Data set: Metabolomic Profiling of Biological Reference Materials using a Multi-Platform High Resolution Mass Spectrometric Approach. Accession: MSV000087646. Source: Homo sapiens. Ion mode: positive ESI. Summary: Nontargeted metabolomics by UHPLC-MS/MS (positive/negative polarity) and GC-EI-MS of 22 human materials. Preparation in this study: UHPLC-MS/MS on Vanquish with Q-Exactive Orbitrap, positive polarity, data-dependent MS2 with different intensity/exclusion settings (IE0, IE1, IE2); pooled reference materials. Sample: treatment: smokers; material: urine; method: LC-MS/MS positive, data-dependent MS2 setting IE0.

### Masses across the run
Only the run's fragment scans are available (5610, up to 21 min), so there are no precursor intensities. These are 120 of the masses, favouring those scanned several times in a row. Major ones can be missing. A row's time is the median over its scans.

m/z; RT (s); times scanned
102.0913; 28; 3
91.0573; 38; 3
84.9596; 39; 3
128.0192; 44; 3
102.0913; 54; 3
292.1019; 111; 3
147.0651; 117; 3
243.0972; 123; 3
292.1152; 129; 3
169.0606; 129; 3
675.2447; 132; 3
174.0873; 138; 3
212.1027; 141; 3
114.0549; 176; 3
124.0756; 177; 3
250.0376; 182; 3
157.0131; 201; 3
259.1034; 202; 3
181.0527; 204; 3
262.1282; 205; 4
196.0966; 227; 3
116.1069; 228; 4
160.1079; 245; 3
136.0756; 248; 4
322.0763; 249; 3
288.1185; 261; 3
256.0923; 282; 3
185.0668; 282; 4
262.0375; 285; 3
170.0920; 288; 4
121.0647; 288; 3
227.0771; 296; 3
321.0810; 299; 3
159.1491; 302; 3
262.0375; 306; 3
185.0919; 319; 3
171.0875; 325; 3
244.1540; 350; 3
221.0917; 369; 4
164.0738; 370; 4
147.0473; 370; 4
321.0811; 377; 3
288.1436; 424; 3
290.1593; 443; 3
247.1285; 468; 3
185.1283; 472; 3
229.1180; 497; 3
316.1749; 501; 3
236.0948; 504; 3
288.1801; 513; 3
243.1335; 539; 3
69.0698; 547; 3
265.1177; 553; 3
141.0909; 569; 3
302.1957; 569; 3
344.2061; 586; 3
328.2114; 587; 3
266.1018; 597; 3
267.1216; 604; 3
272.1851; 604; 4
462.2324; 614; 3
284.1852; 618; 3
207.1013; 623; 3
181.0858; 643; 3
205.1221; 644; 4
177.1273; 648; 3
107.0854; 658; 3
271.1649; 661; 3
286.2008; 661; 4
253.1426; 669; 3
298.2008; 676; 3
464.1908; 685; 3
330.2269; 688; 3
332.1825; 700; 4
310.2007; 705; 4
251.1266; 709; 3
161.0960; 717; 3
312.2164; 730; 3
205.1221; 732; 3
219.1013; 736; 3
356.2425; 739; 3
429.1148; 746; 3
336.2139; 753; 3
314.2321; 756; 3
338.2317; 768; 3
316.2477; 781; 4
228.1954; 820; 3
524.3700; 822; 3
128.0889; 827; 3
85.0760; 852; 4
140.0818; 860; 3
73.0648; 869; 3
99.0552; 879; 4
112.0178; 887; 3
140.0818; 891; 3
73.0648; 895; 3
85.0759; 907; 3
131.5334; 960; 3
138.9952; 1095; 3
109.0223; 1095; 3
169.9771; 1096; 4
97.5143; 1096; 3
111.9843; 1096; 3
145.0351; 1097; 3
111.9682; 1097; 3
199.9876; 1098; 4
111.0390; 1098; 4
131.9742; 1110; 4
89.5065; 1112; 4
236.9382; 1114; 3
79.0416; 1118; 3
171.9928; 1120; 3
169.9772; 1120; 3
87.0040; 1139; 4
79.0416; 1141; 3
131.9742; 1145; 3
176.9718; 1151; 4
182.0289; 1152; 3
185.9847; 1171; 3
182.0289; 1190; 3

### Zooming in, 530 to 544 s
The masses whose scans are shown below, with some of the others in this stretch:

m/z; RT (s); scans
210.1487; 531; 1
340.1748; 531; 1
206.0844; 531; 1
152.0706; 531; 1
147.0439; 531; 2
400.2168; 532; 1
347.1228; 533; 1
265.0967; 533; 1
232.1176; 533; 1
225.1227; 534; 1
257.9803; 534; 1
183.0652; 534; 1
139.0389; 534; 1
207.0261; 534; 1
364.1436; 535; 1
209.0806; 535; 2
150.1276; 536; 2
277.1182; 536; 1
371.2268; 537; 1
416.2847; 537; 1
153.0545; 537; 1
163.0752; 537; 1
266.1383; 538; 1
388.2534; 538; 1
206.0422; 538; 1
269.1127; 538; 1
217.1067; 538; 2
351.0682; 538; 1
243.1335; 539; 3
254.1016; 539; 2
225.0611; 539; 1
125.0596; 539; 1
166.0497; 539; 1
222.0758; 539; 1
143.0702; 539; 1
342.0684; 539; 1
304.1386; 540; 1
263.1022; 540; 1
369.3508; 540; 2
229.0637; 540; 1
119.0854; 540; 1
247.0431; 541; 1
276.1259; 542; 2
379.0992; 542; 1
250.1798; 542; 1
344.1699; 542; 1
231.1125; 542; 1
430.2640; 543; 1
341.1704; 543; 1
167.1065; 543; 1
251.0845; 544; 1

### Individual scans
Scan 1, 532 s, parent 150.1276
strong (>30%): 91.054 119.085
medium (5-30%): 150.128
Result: Composition C10H16N+; not identified further. Confidence 1.00.
Annotated peaks: 91.054: C7H7+ loss of C3H9N; 119.085: C9H11+ loss of CH5N; 150.128: precursor

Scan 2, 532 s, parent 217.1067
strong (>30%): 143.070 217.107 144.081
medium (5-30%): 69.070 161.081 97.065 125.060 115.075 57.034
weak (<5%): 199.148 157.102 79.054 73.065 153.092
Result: Tentative composition C10H17O5+. Another ion of the same compound would help confirm this. Confidence 0.78.
Annotated peaks: 57.034: C3H5O+; 69.070: C5H9+; 79.054: C6H7+; 97.065: C6H9O+; 115.075: C6H11O2+; 125.060: C7H9O2+ loss of C3H8O3; 143.070: C7H11O3+ loss of C3H6O2; 161.081: C7H13O4+ loss of C3H4O; 217.107: precursor

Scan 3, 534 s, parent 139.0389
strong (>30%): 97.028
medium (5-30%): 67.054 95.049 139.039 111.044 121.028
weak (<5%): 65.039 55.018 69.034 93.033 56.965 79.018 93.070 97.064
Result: Composition C7H7O3+; not identified further. Confidence 0.98.
Annotated peaks: 55.018: C3H3O+ loss of C4H4O2; 65.039: C5H5+ loss of C2H2O3; 67.054: C5H7+ loss of C2O3; 95.049: C6H7O+ loss of CO2; 97.028: C5H5O2+ loss of C2H2O; 111.044: C6H7O2+ loss of CO; 121.028: C7H5O2+ loss of H2O; 139.039: precursor

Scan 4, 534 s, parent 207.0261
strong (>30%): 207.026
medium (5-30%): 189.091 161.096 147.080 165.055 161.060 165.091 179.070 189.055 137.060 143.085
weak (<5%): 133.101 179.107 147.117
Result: Tentative composition C8H8NaO5+. Another ion of the same compound would help confirm this.

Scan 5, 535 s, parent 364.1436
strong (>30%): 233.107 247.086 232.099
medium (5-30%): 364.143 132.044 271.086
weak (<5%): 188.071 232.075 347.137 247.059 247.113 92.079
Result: Likely formula C24H17N3O ([M+H]+, ion C24H18N3O+). Confidence 0.99.
Annotated peaks: 132.044: C8H6NO+; 232.099: C16H12N2+•; 233.107: C16H13N2+; 247.086: C16H11N2O+; 271.086: C18H11N2O+ loss of C6H7N; 364.143: precursor

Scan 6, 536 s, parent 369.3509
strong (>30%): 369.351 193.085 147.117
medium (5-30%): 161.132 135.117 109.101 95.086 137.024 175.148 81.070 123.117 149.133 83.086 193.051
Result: Composition C27H45+; not identified further. Confidence 1.00.
Annotated peaks: 81.070: C6H9+; 83.086: C6H11+; 95.086: C7H11+; 109.101: C8H13+; 123.117: C9H15+; 135.117: C10H15+; 147.117: C11H15+; 149.133: C11H17+; 161.132: C12H17+; 175.148: C13H19+; 369.351: precursor
Structure candidates, most likely first: Cholesterol, CC(C)CCCC(C)C1CCC2C3CC=C4CC(O)CCC4(C)C3CCC12C as [M+H-H2O]+ (0.26); 5-beta-cholestan-3-beta,6-beta-diol, CC(C)CCCC(C)C1CCC2C3CC(O)C4CC(O)CCC4(C)C3CCC12C as [M+H-2H2O]+ (0.08); 5alpha-Hydroxycholesterol, CC(C)CCCC(C)C1CCC2C3CCC4(O)CC(O)CCC4(C)C3CCC12C as [M+H-2H2O]+ (0.06); CC(C)CCCC(C)C1CCC2C3CCC4CC(O)CC(O)C4(C)C3CCC12C as [M+H-2H2O]+ (0.05); CC(C)CCCC(C)C1CCC2C3C(O)CC4=CCCCC4(C)C3CCC12C as [M+H-H2O]+ (0.03); something else (0.52)

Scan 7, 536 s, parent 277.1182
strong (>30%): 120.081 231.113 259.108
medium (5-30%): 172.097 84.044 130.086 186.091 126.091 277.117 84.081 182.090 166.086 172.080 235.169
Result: Likely formula C14H16N2O4 ([M+H]+, ion C14H17N2O4+). Confidence 0.93.
Annotated peaks: 84.044: C4H6NO+; 84.081: C5H10N+; 120.081: C8H10N+; 126.091: C7H12NO+; 130.086: C6H12NO2+; 166.086: C9H12NO2+; 172.097: C8H14NO3+; 186.091: C12H12NO+ loss of C2H5NO3; 231.113: C13H15N2O2+ loss of CH2O2; 259.108: C14H15N2O3+ loss of H2O; 277.117: precursor
Structure candidates for C14H16N2O4 [M+H]+, most likely first: 3-(5-benzyl-3,6-dioxopiperazin-2-yl)propanoic acid, O=C(O)CCC1NC(=O)C(Cc2ccccc2)NC1=O (0.16); something else (0.84)

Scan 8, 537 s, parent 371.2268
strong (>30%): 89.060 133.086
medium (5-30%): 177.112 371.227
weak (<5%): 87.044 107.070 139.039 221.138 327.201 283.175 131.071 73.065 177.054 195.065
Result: Composition C16H35O9+; not identified further. Confidence 0.99. Class: Organooxygen compounds.
Annotated peaks: 89.060: C4H9O2+; 133.086: C6H13O3+; 177.112: C8H17O4+; 371.227: precursor

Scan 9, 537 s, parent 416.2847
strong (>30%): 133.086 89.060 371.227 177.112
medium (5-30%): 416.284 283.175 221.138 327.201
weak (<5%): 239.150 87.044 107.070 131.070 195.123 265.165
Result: Likely formula C18H38O9 ([M+NH4]+, ion C18H42NO9+). Confidence 0.84.
Annotated peaks: 89.060: C4H9O2+; 133.086: C6H13O3+; 177.112: C8H17O4+; 221.138: C10H21O5+; 283.175: C12H27O7+; 327.201: C14H31O8+ loss of C4H11NO; 371.227: C16H35O9+ loss of C2H7N; 416.284: precursor
Structure candidates for C18H38O9 [M+NH4]+, most likely first: 3,6,9,12,15,18,21,24-octaoxahexacosan-1-ol, CCOCCOCCOCCOCCOCCOCCOCCOCCO (0.41); something else (0.59)

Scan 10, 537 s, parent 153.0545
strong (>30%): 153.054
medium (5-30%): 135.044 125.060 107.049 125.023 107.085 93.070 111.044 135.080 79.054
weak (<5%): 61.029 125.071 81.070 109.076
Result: Composition C8H9O3+; not identified further. Confidence 1.00.
Annotated peaks: 61.029: C2H5O2+ loss of C6H4O; 79.054: C6H7+ loss of C2H2O3; 81.070: C6H9+ loss of C2O3; 107.049: C7H7O+ loss of CH2O2; 111.044: C6H7O2+ loss of C2H2O; 125.023: C6H5O3+ loss of C2H4; 125.060: C7H9O2+ loss of CO; 135.044: C8H7O2+ loss of H2O; 153.054: precursor

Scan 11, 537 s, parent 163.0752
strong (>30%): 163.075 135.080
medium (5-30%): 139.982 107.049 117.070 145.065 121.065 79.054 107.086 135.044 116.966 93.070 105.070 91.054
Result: Composition C10H11O2+; not identified further. Confidence 1.00.
Annotated peaks: 79.054: C6H7+ loss of C4H4O2; 91.054: C7H7+ loss of C3H4O2; 93.070: C7H9+ loss of C3H2O2; 105.070: C8H9+ loss of C2H2O2; 107.049: C7H7O+ loss of C3H4O; 107.086: C8H11+ loss of C2O2; 117.070: C9H9+ loss of CH2O2; 121.065: C8H9O+ loss of C2H2O; 135.044: C8H7O2+ loss of C2H4; 135.080: C9H11O+ loss of CO; 145.065: C10H9O+ loss of H2O; 163.075: precursor

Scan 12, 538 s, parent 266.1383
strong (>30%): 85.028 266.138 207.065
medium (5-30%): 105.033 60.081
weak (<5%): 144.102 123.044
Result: Putatively Benzoyl-carnitine (C14H20NO4, [M]+): c1ccccc1C(=O)OC(CC(=O)O)C[N+](C)(C)C.
Annotated peaks: 60.081: C3H10N+ protonated trimethylamine; 85.028: C4H5O2+ acylcarnitine marker; 105.033: C7H5O+ benzoyl; 123.044: C7H7O2+ (*OC(=O)c1ccccc1); 144.102: C7H14NO2+; 207.065: C11H11O4+ (*CC(CC(=O)O)OC(=O)c1ccccc1); 266.138: precursor

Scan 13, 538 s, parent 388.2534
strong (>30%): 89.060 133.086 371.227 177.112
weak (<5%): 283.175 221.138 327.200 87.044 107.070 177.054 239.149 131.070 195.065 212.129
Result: Octaethylene glycol, OCCOCCOCCOCCOCCOCCOCCOCCO; C16H34O9, [M+NH4]+. No standard was run. Confidence 0.91. Class: Organooxygen compounds.
Annotated peaks: 89.060: C4H9O2+ (*CCOCCO); 133.086: C6H13O3+ (*CCOCCOCCO); 177.112: C8H17O4+ (*CCOCCOCCOCCO); 283.175: C12H27O7+ (*OCCOCCOCCOCCOCCOCCO); 327.200: C14H31O8+ (*OCCOCCOCCOCCOCCOCCOCCO); 371.227: C16H35O9+ loss of NH3
Structure candidates for C16H34O9 [M+NH4]+, most likely first: Octaethylene glycol, OCCOCCOCCOCCOCCOCCOCCOCCO (0.91); something else (0.09)

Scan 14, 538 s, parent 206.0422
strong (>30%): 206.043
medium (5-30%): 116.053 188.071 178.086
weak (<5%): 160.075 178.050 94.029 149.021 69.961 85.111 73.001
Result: Tentative composition C8H9NNaO4+. Another ion of the same compound would help confirm this.

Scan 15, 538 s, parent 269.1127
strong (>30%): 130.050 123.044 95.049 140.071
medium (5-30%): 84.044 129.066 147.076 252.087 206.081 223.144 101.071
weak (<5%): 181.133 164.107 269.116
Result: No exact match. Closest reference: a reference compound, CC=CC=CC(=O)NC(CCC(N)=O)C(=O)O ([M+H]+ 241.1183), shifted by +27.9949 (+CO). So [M+H]+ of C12H16N2O5. Treat the relationship as a lead only.
Annotated peaks: 84.044: C4H6NO+; 95.049: C6H7O+; 101.071: C4H9N2O+; 123.044: C7H7O2+; 129.066: C5H9N2O2+; 130.050: C5H8NO3+; 140.071: C7H10NO2+; 147.076: C5H11N2O3+; 252.087: C12H14NO5+ loss of NH3; 269.116: precursor

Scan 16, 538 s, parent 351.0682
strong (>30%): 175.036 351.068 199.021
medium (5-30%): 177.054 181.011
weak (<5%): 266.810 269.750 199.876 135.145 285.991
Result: Likely formula C14H16O9 ([M+Na]+, ion C14H16NaO9+). Confidence 0.99.
Annotated peaks: 175.036: C8H8NaO3+; 177.054: C10H9O3+; 181.011: C6H6NaO5+; 199.021: C6H8NaO6+; 351.068: precursor
Structure candidates for C14H16O9 [M+Na]+, most likely first: O=C(O)Cc1cccc(OC2OC(C(=O)O)C(O)C(O)C2O)c1 (0.05); CC(=O)c1ccc(OC2OC(C(=O)O)C(O)C(O)C2O)cc1O (0.05); O=C(O)Cc1ccc(OC2OC(C(=O)O)C(O)C(O)C2O)cc1 (0.04); something else (0.86)

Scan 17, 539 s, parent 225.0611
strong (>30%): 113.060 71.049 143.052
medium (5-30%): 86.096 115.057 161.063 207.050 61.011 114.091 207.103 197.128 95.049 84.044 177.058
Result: Neutral losses: H2O to 207.050, CH4S to 177.058. Low-mass fragments fit 84.044 C4H6NO+.

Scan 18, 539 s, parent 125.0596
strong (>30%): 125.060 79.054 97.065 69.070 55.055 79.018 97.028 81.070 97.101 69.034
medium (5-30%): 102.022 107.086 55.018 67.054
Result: Composition C7H9O2+; not identified further. Confidence 1.00.
Annotated peaks: 55.018: C3H3O+ loss of C4H6O; 55.055: C4H7+ loss of C3H2O2; 67.054: C5H7+ loss of C2H2O2; 69.034: C4H5O+ loss of C3H4O; 69.070: C5H9+ loss of C2O2; 79.018: C5H3O+ loss of C2H6O; 79.054: C6H7+ loss of CH2O2; 81.070: C6H9+ loss of CO2; 97.028: C5H5O2+ loss of C2H4; 97.065: C6H9O+ loss of CO; 125.060: precursor

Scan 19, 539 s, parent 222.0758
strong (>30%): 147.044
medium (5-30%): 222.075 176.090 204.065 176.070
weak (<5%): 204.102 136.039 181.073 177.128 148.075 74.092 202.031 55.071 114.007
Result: Composition C11H12NO4+; not identified further. Confidence 1.00. Class: Carboxylic acids and derivatives.
Annotated peaks: 147.044: C9H7O2+ loss of C2H5NO2; 176.070: C10H10NO2+ loss of CH2O2; 204.065: C11H10NO3+ loss of H2O; 222.075: precursor

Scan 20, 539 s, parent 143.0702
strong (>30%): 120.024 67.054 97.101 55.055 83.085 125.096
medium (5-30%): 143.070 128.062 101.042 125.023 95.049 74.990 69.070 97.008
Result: Tentative composition C7H11O3+.

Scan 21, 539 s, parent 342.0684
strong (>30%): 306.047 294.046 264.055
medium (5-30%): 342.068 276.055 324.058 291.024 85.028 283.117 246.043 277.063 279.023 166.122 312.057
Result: Neutral losses: H2O to 324.058, 2 H2O to 306.047. Low-mass fragments fit 85.028 C4H5O2+.

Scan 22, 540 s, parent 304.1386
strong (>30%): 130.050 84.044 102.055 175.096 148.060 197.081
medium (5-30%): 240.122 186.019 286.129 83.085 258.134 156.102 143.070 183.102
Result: Likely formula C13H21NO7 ([M+H]+, ion C13H22NO7+). Confidence 0.99.
Annotated peaks: 83.085: C6H11+; 84.044: C4H6NO+; 102.055: C4H8NO2+; 130.050: C5H8NO3+; 143.070: C7H11O3+; 148.060: C5H10NO4+; 156.102: C8H14NO2+; 175.096: C8H15O4+; 183.102: C10H15O3+; 197.081: C10H13O4+; 240.122: C12H18NO4+ loss of CH2O2 + H2O; 258.134: C12H20NO5+ loss of CH2O2; 286.129: C13H20NO6+ loss of H2O
Structure candidates for C13H21NO7 [M+H]+, most likely first: O=C(O)CCCCCCC(=O)NC(CCC(=O)O)C(=O)O (in silico) (0.18); something else (0.82)

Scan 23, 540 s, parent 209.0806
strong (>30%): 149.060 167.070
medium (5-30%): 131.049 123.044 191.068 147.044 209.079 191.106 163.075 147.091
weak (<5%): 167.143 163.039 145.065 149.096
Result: Composition C11H13O4+; not identified further. May be an in-source fragment. Confidence 1.00.
Annotated peaks: 123.044: C7H7O2+ loss of C4H6O2; 131.049: C9H7O+ loss of C2H6O3; 147.044: C9H7O2+ loss of C2H6O2; 149.060: C9H9O2+ loss of C2H4O2; 163.075: C10H11O2+ loss of CH2O2; 167.070: C9H11O3+ loss of C2H2O; 209.079: precursor

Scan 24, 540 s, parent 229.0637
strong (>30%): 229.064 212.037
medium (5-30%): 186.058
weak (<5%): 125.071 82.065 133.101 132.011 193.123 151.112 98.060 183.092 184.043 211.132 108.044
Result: Composition C9H13N2O3S+; not identified further. Confidence 0.99.
Annotated peaks: 82.065: C5H8N+; 125.071: C6H9N2O+; 132.011: C4H6NO2S+ loss of C5H7NO; 186.058: C8H12NO2S+ loss of HNCO; 212.037: C9H10NO3S+ loss of NH3; 229.064: precursor

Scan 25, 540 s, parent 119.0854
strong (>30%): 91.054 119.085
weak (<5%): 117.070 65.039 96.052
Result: Composition C9H11+; not identified further. Confidence 1.00.
Annotated peaks: 91.054: C7H7+ loss of C2H4; 119.085: precursor

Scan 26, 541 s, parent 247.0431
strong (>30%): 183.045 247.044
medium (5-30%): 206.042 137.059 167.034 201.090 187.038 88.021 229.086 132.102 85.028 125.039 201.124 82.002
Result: Likely formula C8H16O3S2 ([M+Na]+, ion C8H16NaO3S2+). Another ion of the same compound would help confirm this. Confidence 0.72.
Annotated peaks: 85.028: C4H5O2+; 125.039: C5H10NaS+; 183.045: C7H12NaO2S+ loss of CH4OS; 247.044: precursor

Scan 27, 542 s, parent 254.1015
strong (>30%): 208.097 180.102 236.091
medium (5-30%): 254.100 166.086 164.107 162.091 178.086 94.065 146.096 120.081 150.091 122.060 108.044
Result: Likely formula C12H15NO5 ([M+H]+, ion C12H16NO5+). Confidence 0.91.
Annotated peaks: 94.065: C6H8N+; 108.044: C6H6NO+; 120.081: C8H10N+; 122.060: C7H8NO+; 146.096: C10H12N+; 150.091: C9H12NO+; 162.091: C10H12NO+ loss of C2H4O4; 164.107: C10H14NO+ loss of C2H2O4; 166.086: C9H12NO2+ loss of C3H4O3; 178.086: C10H12NO2+ loss of C2H4O3; 180.102: C10H14NO2+ loss of C2H2O3; 208.097: C11H14NO3+ loss of CH2O2; 236.091: C12H14NO4+ loss of H2O; 254.100: precursor
Structure candidates for C12H15NO5 [M+H]+, most likely first: O=Cc1ccc(CO)n1CCCCC(=O)C(=O)O (in silico) (0.07); 2-(2-formylpyrrol-1-yl)heptanedioic acid, O=Cc1cccn1C(CCCCC(=O)O)C(=O)O (0.04); something else (0.89)

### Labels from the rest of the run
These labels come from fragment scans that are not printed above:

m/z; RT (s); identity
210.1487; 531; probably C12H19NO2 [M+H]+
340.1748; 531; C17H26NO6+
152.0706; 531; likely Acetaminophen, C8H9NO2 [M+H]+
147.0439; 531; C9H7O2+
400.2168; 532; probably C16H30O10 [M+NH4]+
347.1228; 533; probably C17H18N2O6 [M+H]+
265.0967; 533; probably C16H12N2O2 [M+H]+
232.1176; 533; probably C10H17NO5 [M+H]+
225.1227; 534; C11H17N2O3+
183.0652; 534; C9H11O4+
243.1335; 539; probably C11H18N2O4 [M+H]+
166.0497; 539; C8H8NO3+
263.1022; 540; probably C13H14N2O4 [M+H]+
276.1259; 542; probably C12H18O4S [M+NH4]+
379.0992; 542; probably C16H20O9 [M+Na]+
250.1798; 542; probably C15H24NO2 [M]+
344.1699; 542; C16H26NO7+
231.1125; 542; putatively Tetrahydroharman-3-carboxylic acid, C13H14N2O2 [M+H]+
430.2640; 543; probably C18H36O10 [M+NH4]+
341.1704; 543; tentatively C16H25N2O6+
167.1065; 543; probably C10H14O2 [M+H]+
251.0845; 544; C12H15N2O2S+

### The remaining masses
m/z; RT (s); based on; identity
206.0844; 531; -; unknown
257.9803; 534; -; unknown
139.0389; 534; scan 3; C7H7O3+
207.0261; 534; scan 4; tentatively C8H8NaO5+
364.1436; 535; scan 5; probably C24H17N3O [M+H]+
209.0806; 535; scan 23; C11H13O4+
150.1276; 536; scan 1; C10H16N+
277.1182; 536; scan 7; probably C14H16N2O4 [M+H]+
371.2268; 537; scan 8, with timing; probably [M+H]+ of the molecule that gives 388.2534 (Octaethylene glycol), usually a lab contaminant
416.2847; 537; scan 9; probably C18H38O9 [M+NH4]+
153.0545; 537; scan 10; C8H9O3+
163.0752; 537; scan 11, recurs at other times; C10H11O2+ (perhaps background, or a peak's tail)
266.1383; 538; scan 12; putatively Benzoyl-carnitine, C14H20NO4 [M]+
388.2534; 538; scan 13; Octaethylene glycol, C16H34O9 [M+NH4]+, usually a lab contaminant
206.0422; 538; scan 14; tentatively C8H9NNaO4+
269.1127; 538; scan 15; probably C12H16N2O5 [M+H]+
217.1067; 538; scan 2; tentatively C10H17O5+
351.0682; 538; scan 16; probably C14H16O9 [M+Na]+
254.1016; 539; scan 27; probably C12H15NO5 [M+H]+
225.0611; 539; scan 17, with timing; probably [M+H]+ of the molecule that gives 247.0431 (C8H16O3S2)
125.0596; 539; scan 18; C7H9O2+
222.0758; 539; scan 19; C11H12NO4+
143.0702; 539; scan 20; tentatively C7H11O3+
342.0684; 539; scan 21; unknown
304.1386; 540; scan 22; probably C13H21NO7 [M+H]+
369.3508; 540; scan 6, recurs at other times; C27H45+ (perhaps background, or a peak's tail)
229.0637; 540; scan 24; C9H13N2O3S+
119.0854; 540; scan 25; C9H11+
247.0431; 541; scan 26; probably C8H16O3S2 [M+Na]+

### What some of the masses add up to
- At 538 s, 2 masses probably come from one molecule, Octaethylene glycol (C16H34O9), usually a lab contaminant: 388.2534 [M+NH4]+ and 371.2268 [M+H]+.
- At 541 s, 2 masses probably come from one molecule, C8H16O3S2: 247.0431 [M+Na]+ and 225.0611 [M+H]+.